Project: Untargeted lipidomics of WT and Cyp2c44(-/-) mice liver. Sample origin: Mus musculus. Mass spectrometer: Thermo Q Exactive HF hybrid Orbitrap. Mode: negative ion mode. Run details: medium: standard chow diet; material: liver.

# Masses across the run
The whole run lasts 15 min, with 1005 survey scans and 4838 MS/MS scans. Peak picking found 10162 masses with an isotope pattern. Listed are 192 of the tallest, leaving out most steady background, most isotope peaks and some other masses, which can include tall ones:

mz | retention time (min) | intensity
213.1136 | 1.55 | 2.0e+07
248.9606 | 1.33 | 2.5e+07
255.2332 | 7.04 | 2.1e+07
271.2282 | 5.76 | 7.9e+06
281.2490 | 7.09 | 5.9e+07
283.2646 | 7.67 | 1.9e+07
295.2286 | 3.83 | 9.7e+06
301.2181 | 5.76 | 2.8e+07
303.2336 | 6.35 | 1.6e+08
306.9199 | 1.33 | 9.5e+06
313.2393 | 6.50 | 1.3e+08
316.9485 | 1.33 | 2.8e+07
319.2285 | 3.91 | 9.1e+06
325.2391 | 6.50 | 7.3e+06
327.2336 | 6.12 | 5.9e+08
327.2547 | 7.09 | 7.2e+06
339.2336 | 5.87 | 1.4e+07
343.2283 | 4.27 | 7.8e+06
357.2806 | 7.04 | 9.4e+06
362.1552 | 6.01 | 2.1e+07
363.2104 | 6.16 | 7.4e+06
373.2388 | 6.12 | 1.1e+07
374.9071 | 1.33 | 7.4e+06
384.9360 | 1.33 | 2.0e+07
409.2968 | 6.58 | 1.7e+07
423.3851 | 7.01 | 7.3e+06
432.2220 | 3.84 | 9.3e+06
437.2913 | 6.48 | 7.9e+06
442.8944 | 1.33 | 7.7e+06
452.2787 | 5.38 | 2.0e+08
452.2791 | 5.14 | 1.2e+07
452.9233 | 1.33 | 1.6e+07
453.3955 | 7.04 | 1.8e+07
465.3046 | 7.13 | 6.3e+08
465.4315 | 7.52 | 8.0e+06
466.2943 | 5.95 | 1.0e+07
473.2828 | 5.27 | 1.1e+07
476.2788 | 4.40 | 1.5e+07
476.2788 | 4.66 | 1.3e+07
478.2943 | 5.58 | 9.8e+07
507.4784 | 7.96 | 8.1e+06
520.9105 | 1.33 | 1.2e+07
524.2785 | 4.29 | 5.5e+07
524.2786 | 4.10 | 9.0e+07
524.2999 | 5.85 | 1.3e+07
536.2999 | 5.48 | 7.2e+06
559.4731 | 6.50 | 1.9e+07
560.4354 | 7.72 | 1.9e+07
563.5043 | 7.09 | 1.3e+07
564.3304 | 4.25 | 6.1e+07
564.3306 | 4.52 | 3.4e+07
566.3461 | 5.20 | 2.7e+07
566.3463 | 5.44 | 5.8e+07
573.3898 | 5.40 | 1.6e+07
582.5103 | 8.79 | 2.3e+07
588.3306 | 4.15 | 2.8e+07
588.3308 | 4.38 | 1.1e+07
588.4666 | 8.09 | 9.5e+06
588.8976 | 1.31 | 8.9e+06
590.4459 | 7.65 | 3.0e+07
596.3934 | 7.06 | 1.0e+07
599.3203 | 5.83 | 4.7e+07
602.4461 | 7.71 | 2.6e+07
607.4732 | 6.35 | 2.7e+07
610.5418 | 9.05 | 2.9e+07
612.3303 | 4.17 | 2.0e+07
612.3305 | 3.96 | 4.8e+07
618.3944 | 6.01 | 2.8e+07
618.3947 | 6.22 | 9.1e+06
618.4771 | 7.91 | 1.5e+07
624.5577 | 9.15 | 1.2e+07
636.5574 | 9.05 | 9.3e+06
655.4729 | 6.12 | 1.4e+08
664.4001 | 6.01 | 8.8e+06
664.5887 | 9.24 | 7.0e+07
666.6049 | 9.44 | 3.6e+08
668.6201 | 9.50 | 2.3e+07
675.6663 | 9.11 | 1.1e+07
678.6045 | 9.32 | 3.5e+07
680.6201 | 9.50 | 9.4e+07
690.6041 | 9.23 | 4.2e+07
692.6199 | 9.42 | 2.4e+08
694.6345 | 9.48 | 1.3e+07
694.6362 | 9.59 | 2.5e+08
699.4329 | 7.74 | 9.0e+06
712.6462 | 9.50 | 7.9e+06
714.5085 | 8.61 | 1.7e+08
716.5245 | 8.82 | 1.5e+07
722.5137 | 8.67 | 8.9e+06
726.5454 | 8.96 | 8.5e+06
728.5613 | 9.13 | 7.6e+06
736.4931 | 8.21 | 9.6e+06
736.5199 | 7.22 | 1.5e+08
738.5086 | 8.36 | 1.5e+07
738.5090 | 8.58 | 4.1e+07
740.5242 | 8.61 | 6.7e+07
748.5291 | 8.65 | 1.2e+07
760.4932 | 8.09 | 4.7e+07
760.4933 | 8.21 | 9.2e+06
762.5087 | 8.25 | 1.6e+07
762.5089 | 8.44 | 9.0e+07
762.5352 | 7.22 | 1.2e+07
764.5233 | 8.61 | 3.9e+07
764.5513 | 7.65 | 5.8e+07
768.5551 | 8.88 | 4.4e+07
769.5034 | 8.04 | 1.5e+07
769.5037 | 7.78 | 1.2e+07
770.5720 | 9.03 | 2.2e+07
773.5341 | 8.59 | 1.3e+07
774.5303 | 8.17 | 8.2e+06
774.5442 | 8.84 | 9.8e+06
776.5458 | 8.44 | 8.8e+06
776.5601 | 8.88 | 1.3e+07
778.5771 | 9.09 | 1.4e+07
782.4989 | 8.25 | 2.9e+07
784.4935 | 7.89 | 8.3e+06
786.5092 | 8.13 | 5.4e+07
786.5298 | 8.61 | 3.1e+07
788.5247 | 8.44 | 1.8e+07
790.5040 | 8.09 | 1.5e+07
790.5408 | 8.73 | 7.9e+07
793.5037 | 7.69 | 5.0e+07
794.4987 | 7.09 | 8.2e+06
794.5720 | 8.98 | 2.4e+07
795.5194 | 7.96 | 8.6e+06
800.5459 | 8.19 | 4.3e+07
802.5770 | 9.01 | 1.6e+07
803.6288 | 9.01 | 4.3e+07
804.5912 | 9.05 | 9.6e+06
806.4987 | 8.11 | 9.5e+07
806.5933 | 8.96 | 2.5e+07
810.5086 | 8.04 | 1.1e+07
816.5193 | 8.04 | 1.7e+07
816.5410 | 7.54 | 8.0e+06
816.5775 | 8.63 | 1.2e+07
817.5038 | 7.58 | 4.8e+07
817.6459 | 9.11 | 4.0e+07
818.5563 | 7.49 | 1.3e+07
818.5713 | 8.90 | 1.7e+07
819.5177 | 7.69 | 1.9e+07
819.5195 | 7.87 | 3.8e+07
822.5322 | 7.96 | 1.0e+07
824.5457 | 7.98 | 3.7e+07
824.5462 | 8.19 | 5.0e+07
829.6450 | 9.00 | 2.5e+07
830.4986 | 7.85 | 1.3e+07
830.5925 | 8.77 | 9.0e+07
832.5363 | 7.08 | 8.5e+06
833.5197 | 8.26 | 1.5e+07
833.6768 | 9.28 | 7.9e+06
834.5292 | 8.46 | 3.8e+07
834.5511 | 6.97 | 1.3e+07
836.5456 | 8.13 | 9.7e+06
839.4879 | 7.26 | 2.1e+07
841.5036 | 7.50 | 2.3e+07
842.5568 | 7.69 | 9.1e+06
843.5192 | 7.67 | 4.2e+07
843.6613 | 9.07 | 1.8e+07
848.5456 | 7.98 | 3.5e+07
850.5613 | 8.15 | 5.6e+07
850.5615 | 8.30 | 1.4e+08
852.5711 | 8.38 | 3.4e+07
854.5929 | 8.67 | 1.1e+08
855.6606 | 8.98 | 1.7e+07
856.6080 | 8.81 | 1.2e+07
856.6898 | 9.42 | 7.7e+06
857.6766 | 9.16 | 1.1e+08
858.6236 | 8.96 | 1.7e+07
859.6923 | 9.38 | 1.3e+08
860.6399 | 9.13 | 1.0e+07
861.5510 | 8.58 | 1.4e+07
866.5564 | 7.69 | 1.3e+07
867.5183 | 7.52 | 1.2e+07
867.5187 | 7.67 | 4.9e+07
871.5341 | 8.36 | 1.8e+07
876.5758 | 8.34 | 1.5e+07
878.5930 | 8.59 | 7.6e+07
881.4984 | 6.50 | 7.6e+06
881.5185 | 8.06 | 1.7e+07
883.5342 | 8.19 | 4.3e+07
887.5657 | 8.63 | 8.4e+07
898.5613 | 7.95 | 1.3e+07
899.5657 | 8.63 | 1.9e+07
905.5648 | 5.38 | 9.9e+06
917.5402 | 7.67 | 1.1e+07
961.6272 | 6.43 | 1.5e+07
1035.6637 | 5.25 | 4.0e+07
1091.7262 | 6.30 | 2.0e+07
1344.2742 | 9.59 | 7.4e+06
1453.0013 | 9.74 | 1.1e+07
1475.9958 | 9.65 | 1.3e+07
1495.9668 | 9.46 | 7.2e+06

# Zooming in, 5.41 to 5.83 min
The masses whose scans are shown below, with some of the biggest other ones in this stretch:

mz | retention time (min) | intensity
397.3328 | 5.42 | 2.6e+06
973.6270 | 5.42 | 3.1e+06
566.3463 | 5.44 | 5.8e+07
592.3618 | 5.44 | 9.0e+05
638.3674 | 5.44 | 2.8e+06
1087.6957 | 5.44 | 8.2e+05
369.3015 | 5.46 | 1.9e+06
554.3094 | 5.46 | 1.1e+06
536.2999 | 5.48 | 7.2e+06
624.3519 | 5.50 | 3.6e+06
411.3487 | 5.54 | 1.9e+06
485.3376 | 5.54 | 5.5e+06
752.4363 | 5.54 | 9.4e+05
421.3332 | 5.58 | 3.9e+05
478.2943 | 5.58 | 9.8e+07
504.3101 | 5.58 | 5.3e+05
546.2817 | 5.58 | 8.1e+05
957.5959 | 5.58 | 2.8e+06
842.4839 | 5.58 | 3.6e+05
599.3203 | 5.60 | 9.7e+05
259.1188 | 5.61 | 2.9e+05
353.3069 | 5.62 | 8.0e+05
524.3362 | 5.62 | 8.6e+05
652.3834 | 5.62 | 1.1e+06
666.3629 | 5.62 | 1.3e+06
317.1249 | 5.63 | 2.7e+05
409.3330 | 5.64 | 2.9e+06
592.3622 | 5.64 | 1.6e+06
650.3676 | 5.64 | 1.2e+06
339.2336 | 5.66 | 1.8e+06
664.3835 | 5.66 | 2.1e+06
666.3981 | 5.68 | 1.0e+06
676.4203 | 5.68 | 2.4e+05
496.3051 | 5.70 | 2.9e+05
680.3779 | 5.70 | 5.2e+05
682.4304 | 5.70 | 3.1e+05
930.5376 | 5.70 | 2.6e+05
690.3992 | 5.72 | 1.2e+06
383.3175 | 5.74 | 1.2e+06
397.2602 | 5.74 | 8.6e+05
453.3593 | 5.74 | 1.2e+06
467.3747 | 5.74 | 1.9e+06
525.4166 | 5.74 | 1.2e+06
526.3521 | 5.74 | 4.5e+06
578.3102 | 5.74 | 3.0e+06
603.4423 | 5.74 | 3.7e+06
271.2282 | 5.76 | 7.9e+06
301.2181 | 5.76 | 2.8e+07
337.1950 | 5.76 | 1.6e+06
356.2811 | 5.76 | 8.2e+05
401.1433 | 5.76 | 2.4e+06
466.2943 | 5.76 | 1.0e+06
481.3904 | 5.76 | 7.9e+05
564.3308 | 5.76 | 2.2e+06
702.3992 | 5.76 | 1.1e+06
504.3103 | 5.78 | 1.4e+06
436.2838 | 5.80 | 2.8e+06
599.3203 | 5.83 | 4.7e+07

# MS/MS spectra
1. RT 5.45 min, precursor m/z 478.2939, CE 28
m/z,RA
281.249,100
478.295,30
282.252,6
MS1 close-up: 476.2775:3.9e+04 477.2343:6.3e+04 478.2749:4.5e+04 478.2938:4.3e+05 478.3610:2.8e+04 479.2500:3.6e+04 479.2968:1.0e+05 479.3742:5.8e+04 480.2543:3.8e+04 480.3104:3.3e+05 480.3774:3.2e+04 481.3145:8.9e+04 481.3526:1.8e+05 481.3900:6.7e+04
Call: Level 3: LPE 18:1 | C23H46NO7P | [M-H]-. The chain is known only by its carbons and double bonds.
Annotated peaks:
m/z 281.249 C18H33O2-
m/z 478.295 C23H45NO7P- (precursor)

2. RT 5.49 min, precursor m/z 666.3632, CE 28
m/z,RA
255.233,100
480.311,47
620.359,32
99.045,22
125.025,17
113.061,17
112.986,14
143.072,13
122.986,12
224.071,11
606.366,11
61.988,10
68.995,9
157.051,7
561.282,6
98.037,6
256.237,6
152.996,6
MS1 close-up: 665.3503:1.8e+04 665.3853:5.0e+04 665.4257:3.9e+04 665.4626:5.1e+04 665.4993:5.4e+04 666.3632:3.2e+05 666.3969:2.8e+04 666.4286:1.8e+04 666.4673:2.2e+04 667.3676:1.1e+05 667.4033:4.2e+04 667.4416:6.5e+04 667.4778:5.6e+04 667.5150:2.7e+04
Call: The ion is C31H57NO12P-. Estimated probability 1.00. Class: Glycerophospholipids.
Annotated peaks:
m/z 99.045 C5H7O2-
m/z 113.061 C6H9O2-
m/z 122.986 C2H4O4P-
m/z 125.025 C6H5O3-
m/z 143.072 C7H11O3-
m/z 152.996 C3H6O5P-
m/z 157.051 C7H9O4-
m/z 255.233 C16H31O2-
m/z 480.311 C23H47NO7P-
m/z 561.282 C27H46O10P-
m/z 620.359 C30H55NO10P- (CH2O2 lost)

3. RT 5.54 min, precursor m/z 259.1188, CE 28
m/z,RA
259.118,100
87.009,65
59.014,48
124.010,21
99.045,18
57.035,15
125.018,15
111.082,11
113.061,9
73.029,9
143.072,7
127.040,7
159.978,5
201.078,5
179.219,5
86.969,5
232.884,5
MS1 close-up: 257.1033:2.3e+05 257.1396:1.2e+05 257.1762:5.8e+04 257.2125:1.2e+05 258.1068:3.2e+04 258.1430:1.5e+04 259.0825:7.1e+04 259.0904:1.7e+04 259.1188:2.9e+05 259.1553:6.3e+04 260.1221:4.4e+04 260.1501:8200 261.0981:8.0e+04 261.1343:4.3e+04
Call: The ion is C12H19O6-. Estimated probability 0.99.
Annotated peaks:
m/z 57.035 C3H5O-
m/z 59.014 C2H3O2-
m/z 73.029 C3H5O2-
m/z 87.009 C3H3O3-
m/z 99.045 C5H7O2-
m/z 111.082 C7H11O-
m/z 113.061 C6H9O2-
m/z 127.040 C6H7O3-
m/z 143.072 C7H11O3-
m/z 201.078 C9H13O5- (C3H6O lost)
m/z 259.118 C12H19O6- (precursor)

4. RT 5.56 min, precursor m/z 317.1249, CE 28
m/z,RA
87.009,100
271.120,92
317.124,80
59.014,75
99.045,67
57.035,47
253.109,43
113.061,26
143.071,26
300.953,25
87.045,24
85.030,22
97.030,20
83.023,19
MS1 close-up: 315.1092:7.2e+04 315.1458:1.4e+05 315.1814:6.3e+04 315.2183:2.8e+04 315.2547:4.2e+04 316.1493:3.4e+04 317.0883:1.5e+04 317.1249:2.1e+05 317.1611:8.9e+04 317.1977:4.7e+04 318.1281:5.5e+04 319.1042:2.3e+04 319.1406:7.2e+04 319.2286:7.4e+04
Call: The ion is C14H21O8-. Estimated probability 1.00.
Annotated peaks:
m/z 57.035 C3H5O-
m/z 59.014 C2H3O2-
m/z 85.030 C4H5O2-
m/z 87.009 C3H3O3-
m/z 87.045 C4H7O2-
m/z 97.030 C5H5O2-
m/z 99.045 C5H7O2-
m/z 113.061 C6H9O2-
m/z 143.071 C7H11O3-
m/z 253.109 C13H17O5- (CH2O2 + H2O lost)
m/z 317.124 C14H21O8- (precursor)

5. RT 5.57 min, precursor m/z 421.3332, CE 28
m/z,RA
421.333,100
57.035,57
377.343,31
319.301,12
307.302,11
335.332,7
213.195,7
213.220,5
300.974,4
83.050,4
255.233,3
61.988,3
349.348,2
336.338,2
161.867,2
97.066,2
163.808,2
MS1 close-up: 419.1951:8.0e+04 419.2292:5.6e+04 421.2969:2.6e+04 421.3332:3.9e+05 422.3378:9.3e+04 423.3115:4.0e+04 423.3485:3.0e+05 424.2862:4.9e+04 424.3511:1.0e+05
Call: Ion C26H45O4-, likely [M-H]- of C26H46O4; structure open. Estimated probability 0.95.
Annotated peaks:
m/z 57.035 C3H5O-
m/z 83.050 C5H7O-
m/z 97.066 C6H9O-
m/z 255.233 C16H31O2-
m/z 307.302 C21H39O-
m/z 319.301 C22H39O-
m/z 335.332 C23H43O- (C3H2O3 lost)
m/z 349.348 C24H45O- (C2O3 lost)
m/z 377.343 C25H45O2- (CO2 lost)
m/z 421.333 C26H45O4- (precursor)

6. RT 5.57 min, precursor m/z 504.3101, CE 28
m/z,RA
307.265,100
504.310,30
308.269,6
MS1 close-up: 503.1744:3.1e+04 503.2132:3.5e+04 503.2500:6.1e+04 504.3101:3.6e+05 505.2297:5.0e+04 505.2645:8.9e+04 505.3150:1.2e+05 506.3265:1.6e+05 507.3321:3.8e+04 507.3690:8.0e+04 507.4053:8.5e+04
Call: lysophosphatidylethanolamine; LPE 20:2; C25H48NO7P; [M-H]-.
Annotated peaks:
m/z 307.265 C20H35O2-
m/z 504.310 C25H47NO7P- (precursor)

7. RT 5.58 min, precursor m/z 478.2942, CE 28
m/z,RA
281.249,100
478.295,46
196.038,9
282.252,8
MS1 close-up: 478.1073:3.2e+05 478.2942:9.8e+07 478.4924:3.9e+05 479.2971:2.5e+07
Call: Fragments are those of a lysophosphatidylethanolamine. Mass fits LPE 18:1, C23H46NO7P, as [M-H]-.
Annotated peaks:
m/z 196.038 C5H11NO5P-
m/z 281.249 C18H33O2-
m/z 478.295 C23H45NO7P- (precursor)

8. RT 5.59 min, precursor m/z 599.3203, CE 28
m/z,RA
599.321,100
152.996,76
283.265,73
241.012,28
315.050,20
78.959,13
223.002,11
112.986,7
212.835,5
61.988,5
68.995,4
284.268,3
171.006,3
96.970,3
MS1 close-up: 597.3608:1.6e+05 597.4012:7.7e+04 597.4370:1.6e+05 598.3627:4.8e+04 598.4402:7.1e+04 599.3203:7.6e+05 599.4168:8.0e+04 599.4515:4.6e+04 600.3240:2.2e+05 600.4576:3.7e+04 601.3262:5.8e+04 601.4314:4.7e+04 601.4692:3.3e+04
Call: Lipid: LPI 18:0 (C27H53O12P, [M-H]-).
Annotated peaks:
m/z 78.959 O3P-
m/z 96.970 H2O4P-
m/z 152.996 C3H6O5P-
m/z 171.006 C3H8O6P-
m/z 223.002 C6H8O7P-
m/z 241.012 C6H10O8P-
m/z 283.265 C18H35O2-
m/z 315.050 C9H16O10P-
m/z 599.321 C27H52O12P- (precursor)

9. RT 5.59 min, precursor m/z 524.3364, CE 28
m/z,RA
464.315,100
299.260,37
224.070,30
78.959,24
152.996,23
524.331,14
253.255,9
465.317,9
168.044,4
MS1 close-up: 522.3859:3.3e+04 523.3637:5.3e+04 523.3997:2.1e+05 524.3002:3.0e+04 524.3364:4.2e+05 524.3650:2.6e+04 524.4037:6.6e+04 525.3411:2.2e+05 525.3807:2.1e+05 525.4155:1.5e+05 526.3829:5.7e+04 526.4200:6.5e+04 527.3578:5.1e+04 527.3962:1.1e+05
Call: The ion is C25H51NO8P-. Estimated probability 0.99.
Annotated peaks:
m/z 78.959 O3P-
m/z 152.996 C3H6O5P-
m/z 168.044 C4H11NO4P-
m/z 224.070 C7H15NO5P-
m/z 253.255 C17H33O-
m/z 299.260 C18H35O3-
m/z 464.315 C23H47NO6P- (C2H4O2 lost)
m/z 524.331 C25H51NO8P- (precursor)

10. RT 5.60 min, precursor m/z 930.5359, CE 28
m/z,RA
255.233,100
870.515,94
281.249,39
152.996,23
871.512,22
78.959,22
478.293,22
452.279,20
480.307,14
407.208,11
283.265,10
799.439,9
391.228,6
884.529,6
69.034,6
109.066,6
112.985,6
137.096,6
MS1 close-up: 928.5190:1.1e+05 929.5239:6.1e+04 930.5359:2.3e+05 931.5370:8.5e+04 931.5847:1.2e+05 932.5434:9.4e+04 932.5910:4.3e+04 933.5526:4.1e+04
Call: Mass differences fit C2H4O2 to 870.515. Low-mass fragments fit 109.066 C7H9O-.

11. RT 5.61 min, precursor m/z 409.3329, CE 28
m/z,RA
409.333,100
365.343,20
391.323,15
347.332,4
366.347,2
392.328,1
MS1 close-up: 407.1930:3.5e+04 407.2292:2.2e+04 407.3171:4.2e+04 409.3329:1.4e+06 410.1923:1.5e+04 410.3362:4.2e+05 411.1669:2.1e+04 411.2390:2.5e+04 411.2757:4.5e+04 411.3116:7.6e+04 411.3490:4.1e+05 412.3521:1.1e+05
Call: Ion C25H45O4-, likely [M-H]- of C25H46O4; structure open. Estimated probability 0.98.
Annotated peaks:
m/z 347.332 C24H43O- (CH2O3 lost)
m/z 365.343 C24H45O2- (CO2 lost)
m/z 391.323 C25H43O3- (H2O lost)
m/z 409.333 C25H45O4- (precursor)

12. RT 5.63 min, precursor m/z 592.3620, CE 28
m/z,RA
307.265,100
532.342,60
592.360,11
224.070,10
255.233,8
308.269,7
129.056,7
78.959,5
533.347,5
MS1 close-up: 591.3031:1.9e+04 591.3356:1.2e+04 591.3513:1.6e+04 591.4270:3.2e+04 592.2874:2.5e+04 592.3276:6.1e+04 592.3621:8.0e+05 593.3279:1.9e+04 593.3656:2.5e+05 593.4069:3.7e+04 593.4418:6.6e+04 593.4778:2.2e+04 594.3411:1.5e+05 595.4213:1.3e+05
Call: Level 3: LPC 20:2 | C28H54NO7P | [M+HCOO]-.
Annotated peaks:
m/z 78.959 O3P-
m/z 129.056 C6H9O3-
m/z 224.070 C7H15NO5P-
m/z 255.233 C16H31O2-
m/z 307.265 C20H35O2-
m/z 532.342 C27H51NO7P- (C2H4O2 lost)
m/z 592.360 C29H55NO9P- (precursor)

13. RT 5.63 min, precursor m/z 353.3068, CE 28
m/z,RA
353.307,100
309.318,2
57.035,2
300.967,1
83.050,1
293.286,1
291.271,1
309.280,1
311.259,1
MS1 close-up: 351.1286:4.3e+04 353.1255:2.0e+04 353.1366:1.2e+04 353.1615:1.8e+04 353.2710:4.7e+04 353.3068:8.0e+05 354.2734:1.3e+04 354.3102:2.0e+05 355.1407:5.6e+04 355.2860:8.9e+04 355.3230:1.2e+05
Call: The ion is C22H41O3-. Estimated probability 1.00.
Annotated peaks:
m/z 57.035 C3H5O-
m/z 83.050 C5H7O-
m/z 293.286 C20H37O- (C2H4O2 lost)
m/z 309.280 C20H37O2- (C2H4O lost)
m/z 309.318 C21H41O- (CO2 lost)
m/z 311.259 C19H35O3- (C3H6 lost)
m/z 353.307 C22H41O3- (precursor)

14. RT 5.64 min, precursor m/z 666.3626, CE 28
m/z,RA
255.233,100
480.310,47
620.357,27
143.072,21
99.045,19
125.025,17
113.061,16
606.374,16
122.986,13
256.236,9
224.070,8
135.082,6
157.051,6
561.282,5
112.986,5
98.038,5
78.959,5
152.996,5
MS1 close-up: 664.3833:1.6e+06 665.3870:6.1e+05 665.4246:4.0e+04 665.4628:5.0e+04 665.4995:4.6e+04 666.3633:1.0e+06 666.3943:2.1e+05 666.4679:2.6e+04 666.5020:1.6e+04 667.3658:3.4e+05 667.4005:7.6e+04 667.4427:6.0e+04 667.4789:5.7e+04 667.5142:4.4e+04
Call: The ion is C31H57NO12P-. Estimated probability 1.00. Class: Glycerophospholipids.
Annotated peaks:
m/z 78.959 O3P-
m/z 99.045 C5H7O2-
m/z 113.061 C6H9O2-
m/z 122.986 C2H4O4P-
m/z 125.025 C6H5O3-
m/z 135.082 C9H11O-
m/z 143.072 C7H11O3-
m/z 152.996 C3H6O5P-
m/z 157.051 C7H9O4-
m/z 224.070 C7H15NO5P-
m/z 255.233 C16H31O2-
m/z 480.310 C23H47NO7P-
m/z 561.282 C27H46O10P-
m/z 620.357 C30H55NO10P- (CH2O2 lost)

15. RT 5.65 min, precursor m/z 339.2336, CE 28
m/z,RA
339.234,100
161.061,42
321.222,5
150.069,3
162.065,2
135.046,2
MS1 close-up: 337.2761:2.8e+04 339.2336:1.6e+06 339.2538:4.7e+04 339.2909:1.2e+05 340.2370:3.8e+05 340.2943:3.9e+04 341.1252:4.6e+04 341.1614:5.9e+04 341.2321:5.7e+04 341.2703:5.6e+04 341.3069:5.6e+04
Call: Ion C23H31O2-, likely [M-H]- of C23H32O2; structure open. Estimated probability 0.97.
Annotated peaks:
m/z 135.046 C8H7O2-
m/z 161.061 C10H9O2-
m/z 321.222 C23H29O- (H2O lost)
m/z 339.234 C23H31O2- (precursor)

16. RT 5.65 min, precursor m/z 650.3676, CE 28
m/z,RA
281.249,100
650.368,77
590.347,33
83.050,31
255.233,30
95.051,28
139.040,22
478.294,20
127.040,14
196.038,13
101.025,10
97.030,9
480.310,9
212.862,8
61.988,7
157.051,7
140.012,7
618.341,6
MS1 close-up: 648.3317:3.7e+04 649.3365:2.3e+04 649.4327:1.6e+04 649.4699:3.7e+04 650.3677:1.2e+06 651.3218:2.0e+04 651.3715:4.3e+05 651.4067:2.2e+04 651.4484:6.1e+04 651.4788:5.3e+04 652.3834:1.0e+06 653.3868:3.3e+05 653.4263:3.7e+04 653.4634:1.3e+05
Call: The ion is C31H57NO11P-. Estimated probability 0.96.
Annotated peaks:
m/z 83.050 C5H7O-
m/z 95.051 C6H7O-
m/z 97.030 C5H5O2-
m/z 101.025 C4H5O3-
m/z 127.040 C6H7O3-
m/z 139.040 C7H7O3-
m/z 140.012 C2H7NO4P-
m/z 157.051 C7H9O4-
m/z 196.038 C5H11NO5P-
m/z 255.233 C16H31O2-
m/z 281.249 C18H33O2-
m/z 478.294 C23H45NO7P-
m/z 480.310 C23H47NO7P-
m/z 590.347 C29H53NO9P- (C2H4O2 lost)
m/z 618.341 C30H53NO10P- (CH4O lost)
m/z 650.368 C31H57NO11P- (precursor)

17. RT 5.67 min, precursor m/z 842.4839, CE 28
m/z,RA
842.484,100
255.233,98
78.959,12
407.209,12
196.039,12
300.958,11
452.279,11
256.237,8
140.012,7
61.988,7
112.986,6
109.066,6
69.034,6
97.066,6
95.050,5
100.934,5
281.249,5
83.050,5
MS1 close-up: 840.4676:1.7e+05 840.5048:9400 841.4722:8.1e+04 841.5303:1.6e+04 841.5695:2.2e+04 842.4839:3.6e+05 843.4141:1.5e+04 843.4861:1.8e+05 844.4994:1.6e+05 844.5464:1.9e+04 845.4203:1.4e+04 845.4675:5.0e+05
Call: Ion formula probably C43H73NO13P-. Estimated probability 0.58.
Annotated peaks:
m/z 78.959 O3P-
m/z 83.050 C5H7O-
m/z 95.050 C6H7O-
m/z 97.066 C6H9O-
m/z 109.066 C7H9O-
m/z 140.012 C2H7NO4P-
m/z 196.039 C5H11NO5P-
m/z 255.233 C16H31O2-
m/z 281.249 C18H33O2-
m/z 407.209 C22H31O7-
m/z 452.279 C21H43NO7P-
m/z 842.484 C43H73NO13P- (precursor)

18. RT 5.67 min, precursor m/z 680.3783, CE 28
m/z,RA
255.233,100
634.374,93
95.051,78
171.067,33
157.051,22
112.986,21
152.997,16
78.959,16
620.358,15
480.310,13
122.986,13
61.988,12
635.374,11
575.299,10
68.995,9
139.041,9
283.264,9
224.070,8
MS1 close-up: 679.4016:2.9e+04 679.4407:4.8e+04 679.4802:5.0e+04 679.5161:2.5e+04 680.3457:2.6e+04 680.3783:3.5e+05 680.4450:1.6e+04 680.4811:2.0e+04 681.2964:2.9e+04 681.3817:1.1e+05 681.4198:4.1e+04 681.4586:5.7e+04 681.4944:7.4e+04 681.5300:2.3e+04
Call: Ion formula probably C32H59NO12P-. Estimated probability 0.51.
Annotated peaks:
m/z 78.959 O3P-
m/z 95.051 C6H7O-
m/z 122.986 C2H4O4P-
m/z 139.041 C7H7O3-
m/z 152.997 C3H6O5P-
m/z 157.051 C7H9O4-
m/z 171.067 C8H11O4-
m/z 224.070 C7H15NO5P-
m/z 255.233 C16H31O2-
m/z 283.264 C18H35O2-
m/z 480.310 C23H47NO7P-
m/z 575.299 C28H48O10P-
m/z 620.358 C30H55NO10P- (C2H4O2 lost)
m/z 634.374 C31H57NO10P- (CH2O2 lost)

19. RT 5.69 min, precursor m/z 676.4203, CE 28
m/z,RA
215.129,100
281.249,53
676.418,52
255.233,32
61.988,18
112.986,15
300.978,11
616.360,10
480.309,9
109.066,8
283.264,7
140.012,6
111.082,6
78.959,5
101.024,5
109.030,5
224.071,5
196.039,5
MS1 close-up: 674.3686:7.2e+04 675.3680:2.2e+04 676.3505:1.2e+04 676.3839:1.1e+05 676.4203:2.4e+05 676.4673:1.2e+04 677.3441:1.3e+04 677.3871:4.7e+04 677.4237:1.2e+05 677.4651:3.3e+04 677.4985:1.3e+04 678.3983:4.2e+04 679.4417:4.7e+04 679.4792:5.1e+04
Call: The ion is C34H63NO10P-. Estimated probability 0.97.
Annotated peaks:
m/z 78.959 O3P-
m/z 101.024 C4H5O3-
m/z 109.030 C6H5O2-
m/z 109.066 C7H9O-
m/z 111.082 C7H11O-
m/z 140.012 C2H7NO4P-
m/z 196.039 C5H11NO5P-
m/z 215.129 C11H19O4-
m/z 255.233 C16H31O2-
m/z 281.249 C18H33O2-
m/z 283.264 C18H35O2-
m/z 480.309 C23H47NO7P-
m/z 676.418 C34H63NO10P- (precursor)

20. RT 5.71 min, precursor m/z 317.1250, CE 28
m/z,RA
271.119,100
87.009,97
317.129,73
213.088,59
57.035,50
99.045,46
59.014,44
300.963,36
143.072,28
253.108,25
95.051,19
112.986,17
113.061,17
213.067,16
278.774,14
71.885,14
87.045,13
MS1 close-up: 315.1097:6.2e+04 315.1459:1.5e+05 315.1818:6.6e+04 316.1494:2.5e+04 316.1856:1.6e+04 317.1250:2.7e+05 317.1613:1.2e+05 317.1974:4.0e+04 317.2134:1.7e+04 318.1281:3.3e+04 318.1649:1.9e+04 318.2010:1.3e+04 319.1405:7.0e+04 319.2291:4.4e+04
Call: Mass differences fit CH2O2 to 271.119. Low-mass fragments fit 143.072 C7H11O3-, 113.061 C6H9O2-, 99.045 C5H7O2-, 95.051 C6H7O-, 87.045 C4H7O2-, 87.009 C3H3O3-, 59.014 C2H3O2-, 57.035 C3H5O-.

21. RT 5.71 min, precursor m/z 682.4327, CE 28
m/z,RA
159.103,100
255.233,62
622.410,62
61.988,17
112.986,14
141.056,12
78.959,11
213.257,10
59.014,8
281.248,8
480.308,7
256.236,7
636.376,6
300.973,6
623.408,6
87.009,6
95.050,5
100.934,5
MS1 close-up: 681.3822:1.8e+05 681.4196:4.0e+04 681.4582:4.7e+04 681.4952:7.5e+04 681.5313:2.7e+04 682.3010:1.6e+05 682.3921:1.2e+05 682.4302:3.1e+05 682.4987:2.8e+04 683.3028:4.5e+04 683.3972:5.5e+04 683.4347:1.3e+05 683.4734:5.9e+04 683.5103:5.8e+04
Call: Mass differences fit C2H4O2 to 622.410. Low-mass fragments fit 159.103 C8H15O3-, 141.056 C7H9O3-, 95.050 C6H7O-, 87.009 C3H3O3-, 59.014 C2H3O2-. The spectrum may be mixed.

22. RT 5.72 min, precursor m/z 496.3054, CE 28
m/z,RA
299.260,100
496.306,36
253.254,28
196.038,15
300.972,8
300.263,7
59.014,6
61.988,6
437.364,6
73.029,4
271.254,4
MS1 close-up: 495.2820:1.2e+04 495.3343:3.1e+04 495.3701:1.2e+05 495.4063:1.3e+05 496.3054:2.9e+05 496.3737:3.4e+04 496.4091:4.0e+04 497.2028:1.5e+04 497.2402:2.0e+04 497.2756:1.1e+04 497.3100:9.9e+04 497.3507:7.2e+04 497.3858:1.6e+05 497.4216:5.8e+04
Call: The ion is C23H47NO8P-. Estimated probability 0.95.
Annotated peaks:
m/z 59.014 C2H3O2-
m/z 73.029 C3H5O2-
m/z 196.038 C5H11NO5P-
m/z 253.254 C17H33O-
m/z 299.260 C18H35O3-
m/z 496.306 C23H47NO8P- (precursor)

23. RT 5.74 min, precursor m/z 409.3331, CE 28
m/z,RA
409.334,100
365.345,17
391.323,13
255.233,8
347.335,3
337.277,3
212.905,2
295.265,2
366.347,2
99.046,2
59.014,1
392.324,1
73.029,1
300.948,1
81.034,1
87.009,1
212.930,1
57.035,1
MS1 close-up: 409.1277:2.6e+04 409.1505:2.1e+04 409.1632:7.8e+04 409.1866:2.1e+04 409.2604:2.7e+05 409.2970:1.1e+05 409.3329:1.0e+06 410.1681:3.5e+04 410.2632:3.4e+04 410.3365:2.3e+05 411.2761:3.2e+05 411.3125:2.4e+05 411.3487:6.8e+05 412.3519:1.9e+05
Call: Ion C25H45O4-, likely [M-H]- of C25H46O4; structure open. Estimated probability 0.94.
Annotated peaks:
m/z 57.035 C3H5O-
m/z 59.014 C2H3O2-
m/z 73.029 C3H5O2-
m/z 81.034 C5H5O-
m/z 87.009 C3H3O3-
m/z 99.046 C5H7O2-
m/z 255.233 C16H31O2-
m/z 295.265 C19H35O2-
m/z 337.277 C21H37O3- (C4H8O lost)
m/z 391.323 C25H43O3- (H2O lost)
m/z 409.334 C25H45O4- (precursor)

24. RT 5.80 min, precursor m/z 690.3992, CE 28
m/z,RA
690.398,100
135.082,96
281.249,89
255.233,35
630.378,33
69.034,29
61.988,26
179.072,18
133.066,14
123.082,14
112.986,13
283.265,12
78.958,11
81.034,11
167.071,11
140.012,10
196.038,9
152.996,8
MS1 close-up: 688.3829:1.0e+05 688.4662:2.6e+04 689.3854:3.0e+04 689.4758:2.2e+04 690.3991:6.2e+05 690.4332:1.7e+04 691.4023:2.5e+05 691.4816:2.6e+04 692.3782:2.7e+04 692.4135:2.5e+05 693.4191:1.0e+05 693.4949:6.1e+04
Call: The ion is C34H61NO11P-. Estimated probability 0.92. Class: Glycerophospholipids. This scan alone may not settle the call.
Annotated peaks:
m/z 69.034 C4H5O-
m/z 78.958 O3P-
m/z 81.034 C5H5O-
m/z 123.082 C8H11O-
m/z 133.066 C9H9O-
m/z 135.082 C9H11O-
m/z 140.012 C2H7NO4P-
m/z 152.996 C3H6O5P-
m/z 167.071 C9H11O3-
m/z 179.072 C10H11O3-
m/z 196.038 C5H11NO5P-
m/z 255.233 C16H31O2-
m/z 281.249 C18H33O2-
m/z 283.265 C18H35O2-
m/z 630.378 C32H57NO9P- (C2H4O2 lost)
m/z 690.398 C34H61NO11P- (precursor)

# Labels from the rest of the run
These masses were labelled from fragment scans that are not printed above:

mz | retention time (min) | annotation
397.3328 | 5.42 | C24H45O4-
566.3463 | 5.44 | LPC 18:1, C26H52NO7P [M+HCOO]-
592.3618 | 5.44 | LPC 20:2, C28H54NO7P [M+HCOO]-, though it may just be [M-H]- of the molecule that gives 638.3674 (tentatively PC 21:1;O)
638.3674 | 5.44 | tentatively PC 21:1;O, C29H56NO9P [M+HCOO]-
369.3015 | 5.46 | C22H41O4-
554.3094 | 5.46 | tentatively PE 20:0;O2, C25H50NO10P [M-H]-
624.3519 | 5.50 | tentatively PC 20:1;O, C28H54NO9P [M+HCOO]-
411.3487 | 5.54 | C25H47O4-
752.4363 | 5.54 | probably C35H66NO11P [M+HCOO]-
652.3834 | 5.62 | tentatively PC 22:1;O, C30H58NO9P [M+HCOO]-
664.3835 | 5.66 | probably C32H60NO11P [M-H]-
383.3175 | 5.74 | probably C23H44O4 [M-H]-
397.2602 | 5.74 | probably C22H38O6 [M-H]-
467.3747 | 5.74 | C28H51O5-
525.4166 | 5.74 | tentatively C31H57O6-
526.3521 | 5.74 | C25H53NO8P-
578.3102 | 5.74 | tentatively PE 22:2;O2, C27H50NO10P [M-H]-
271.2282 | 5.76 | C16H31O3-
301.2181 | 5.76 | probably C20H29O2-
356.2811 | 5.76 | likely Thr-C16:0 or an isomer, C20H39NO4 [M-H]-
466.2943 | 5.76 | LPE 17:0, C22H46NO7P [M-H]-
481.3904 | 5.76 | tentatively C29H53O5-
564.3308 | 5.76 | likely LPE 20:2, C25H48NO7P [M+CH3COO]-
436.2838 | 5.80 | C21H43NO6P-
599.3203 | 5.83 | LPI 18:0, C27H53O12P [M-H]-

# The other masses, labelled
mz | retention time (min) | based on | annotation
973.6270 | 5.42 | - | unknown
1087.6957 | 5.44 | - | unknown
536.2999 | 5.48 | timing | probably [M-H-H2O]- of the molecule that gives 554.3094 (tentatively PE 20:0;O2)
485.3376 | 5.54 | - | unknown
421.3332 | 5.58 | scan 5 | probably C26H46O4 [M-H]-
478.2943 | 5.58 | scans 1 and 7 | LPE 18:1, C23H46NO7P [M-H]-
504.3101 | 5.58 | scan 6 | LPE 20:2, C25H48NO7P [M-H]-
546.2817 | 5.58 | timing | probably [M-H+HCOONa]- of the molecule that gives 478.2943 (LPE 18:1)
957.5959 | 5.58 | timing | probably [2M-H]- of the molecule that gives 478.2943 (LPE 18:1)
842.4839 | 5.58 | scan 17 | tentatively C43H73NO13P-
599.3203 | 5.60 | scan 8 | LPI 18:0, C27H53O12P [M-H]-
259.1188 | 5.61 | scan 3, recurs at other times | C12H19O6- (perhaps background, or a peak's tail)
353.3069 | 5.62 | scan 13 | C22H41O3-
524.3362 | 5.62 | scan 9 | C25H51NO8P-
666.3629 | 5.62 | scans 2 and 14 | C31H57NO12P-
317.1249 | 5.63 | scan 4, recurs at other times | C14H21O8- (perhaps background, or a peak's tail)
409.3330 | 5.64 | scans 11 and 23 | probably C25H46O4 [M-H]-
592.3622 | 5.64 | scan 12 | LPC 20:2, C28H54NO7P [M+HCOO]-
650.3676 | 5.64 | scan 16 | C31H57NO11P-
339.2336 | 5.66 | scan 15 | probably C23H32O2 [M-H]-
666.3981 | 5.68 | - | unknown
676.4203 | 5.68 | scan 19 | C34H63NO10P-
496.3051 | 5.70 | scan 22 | C23H47NO8P-
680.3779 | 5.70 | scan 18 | tentatively C32H59NO12P-
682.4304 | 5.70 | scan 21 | unknown
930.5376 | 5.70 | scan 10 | unknown
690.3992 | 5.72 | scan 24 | probably C34H61NO11P-
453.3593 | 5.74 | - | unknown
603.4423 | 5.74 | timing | probably [2M-H]- of the molecule that gives 301.2181 (C20H30O2)
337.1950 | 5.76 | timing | probably [M+Cl]- of the molecule that gives 301.2181 (C20H30O2)
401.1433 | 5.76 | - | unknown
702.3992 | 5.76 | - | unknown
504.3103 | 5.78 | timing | probably [M-H]- of the molecule that gives 564.3308 (likely LPE 20:2)

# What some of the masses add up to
- At 5.46 min, 2 masses probably come from one molecule, tentatively PE 20:0;O2 (C25H50NO10P): 554.3094 [M-H]- and 536.2999 [M-H-H2O]-.
- At 5.58 min, 3 masses probably come from one molecule, LPE 18:1 (C23H46NO7P): 478.2943 [M-H]-, 546.2817 [M-H+HCOONa]- and 957.5959 [2M-H]-.
- At 5.76 min, 2 masses probably come from one molecule, likely LPE 20:2 (C25H48NO7P): 564.3308 [M+CH3COO]- and 504.3103 [M-H]-.
- At 5.76 min, 3 masses probably come from one molecule, C20H30O2: 301.2181 [M-H]-, 337.1950 [M+Cl]- and 603.4423 [2M-H]-.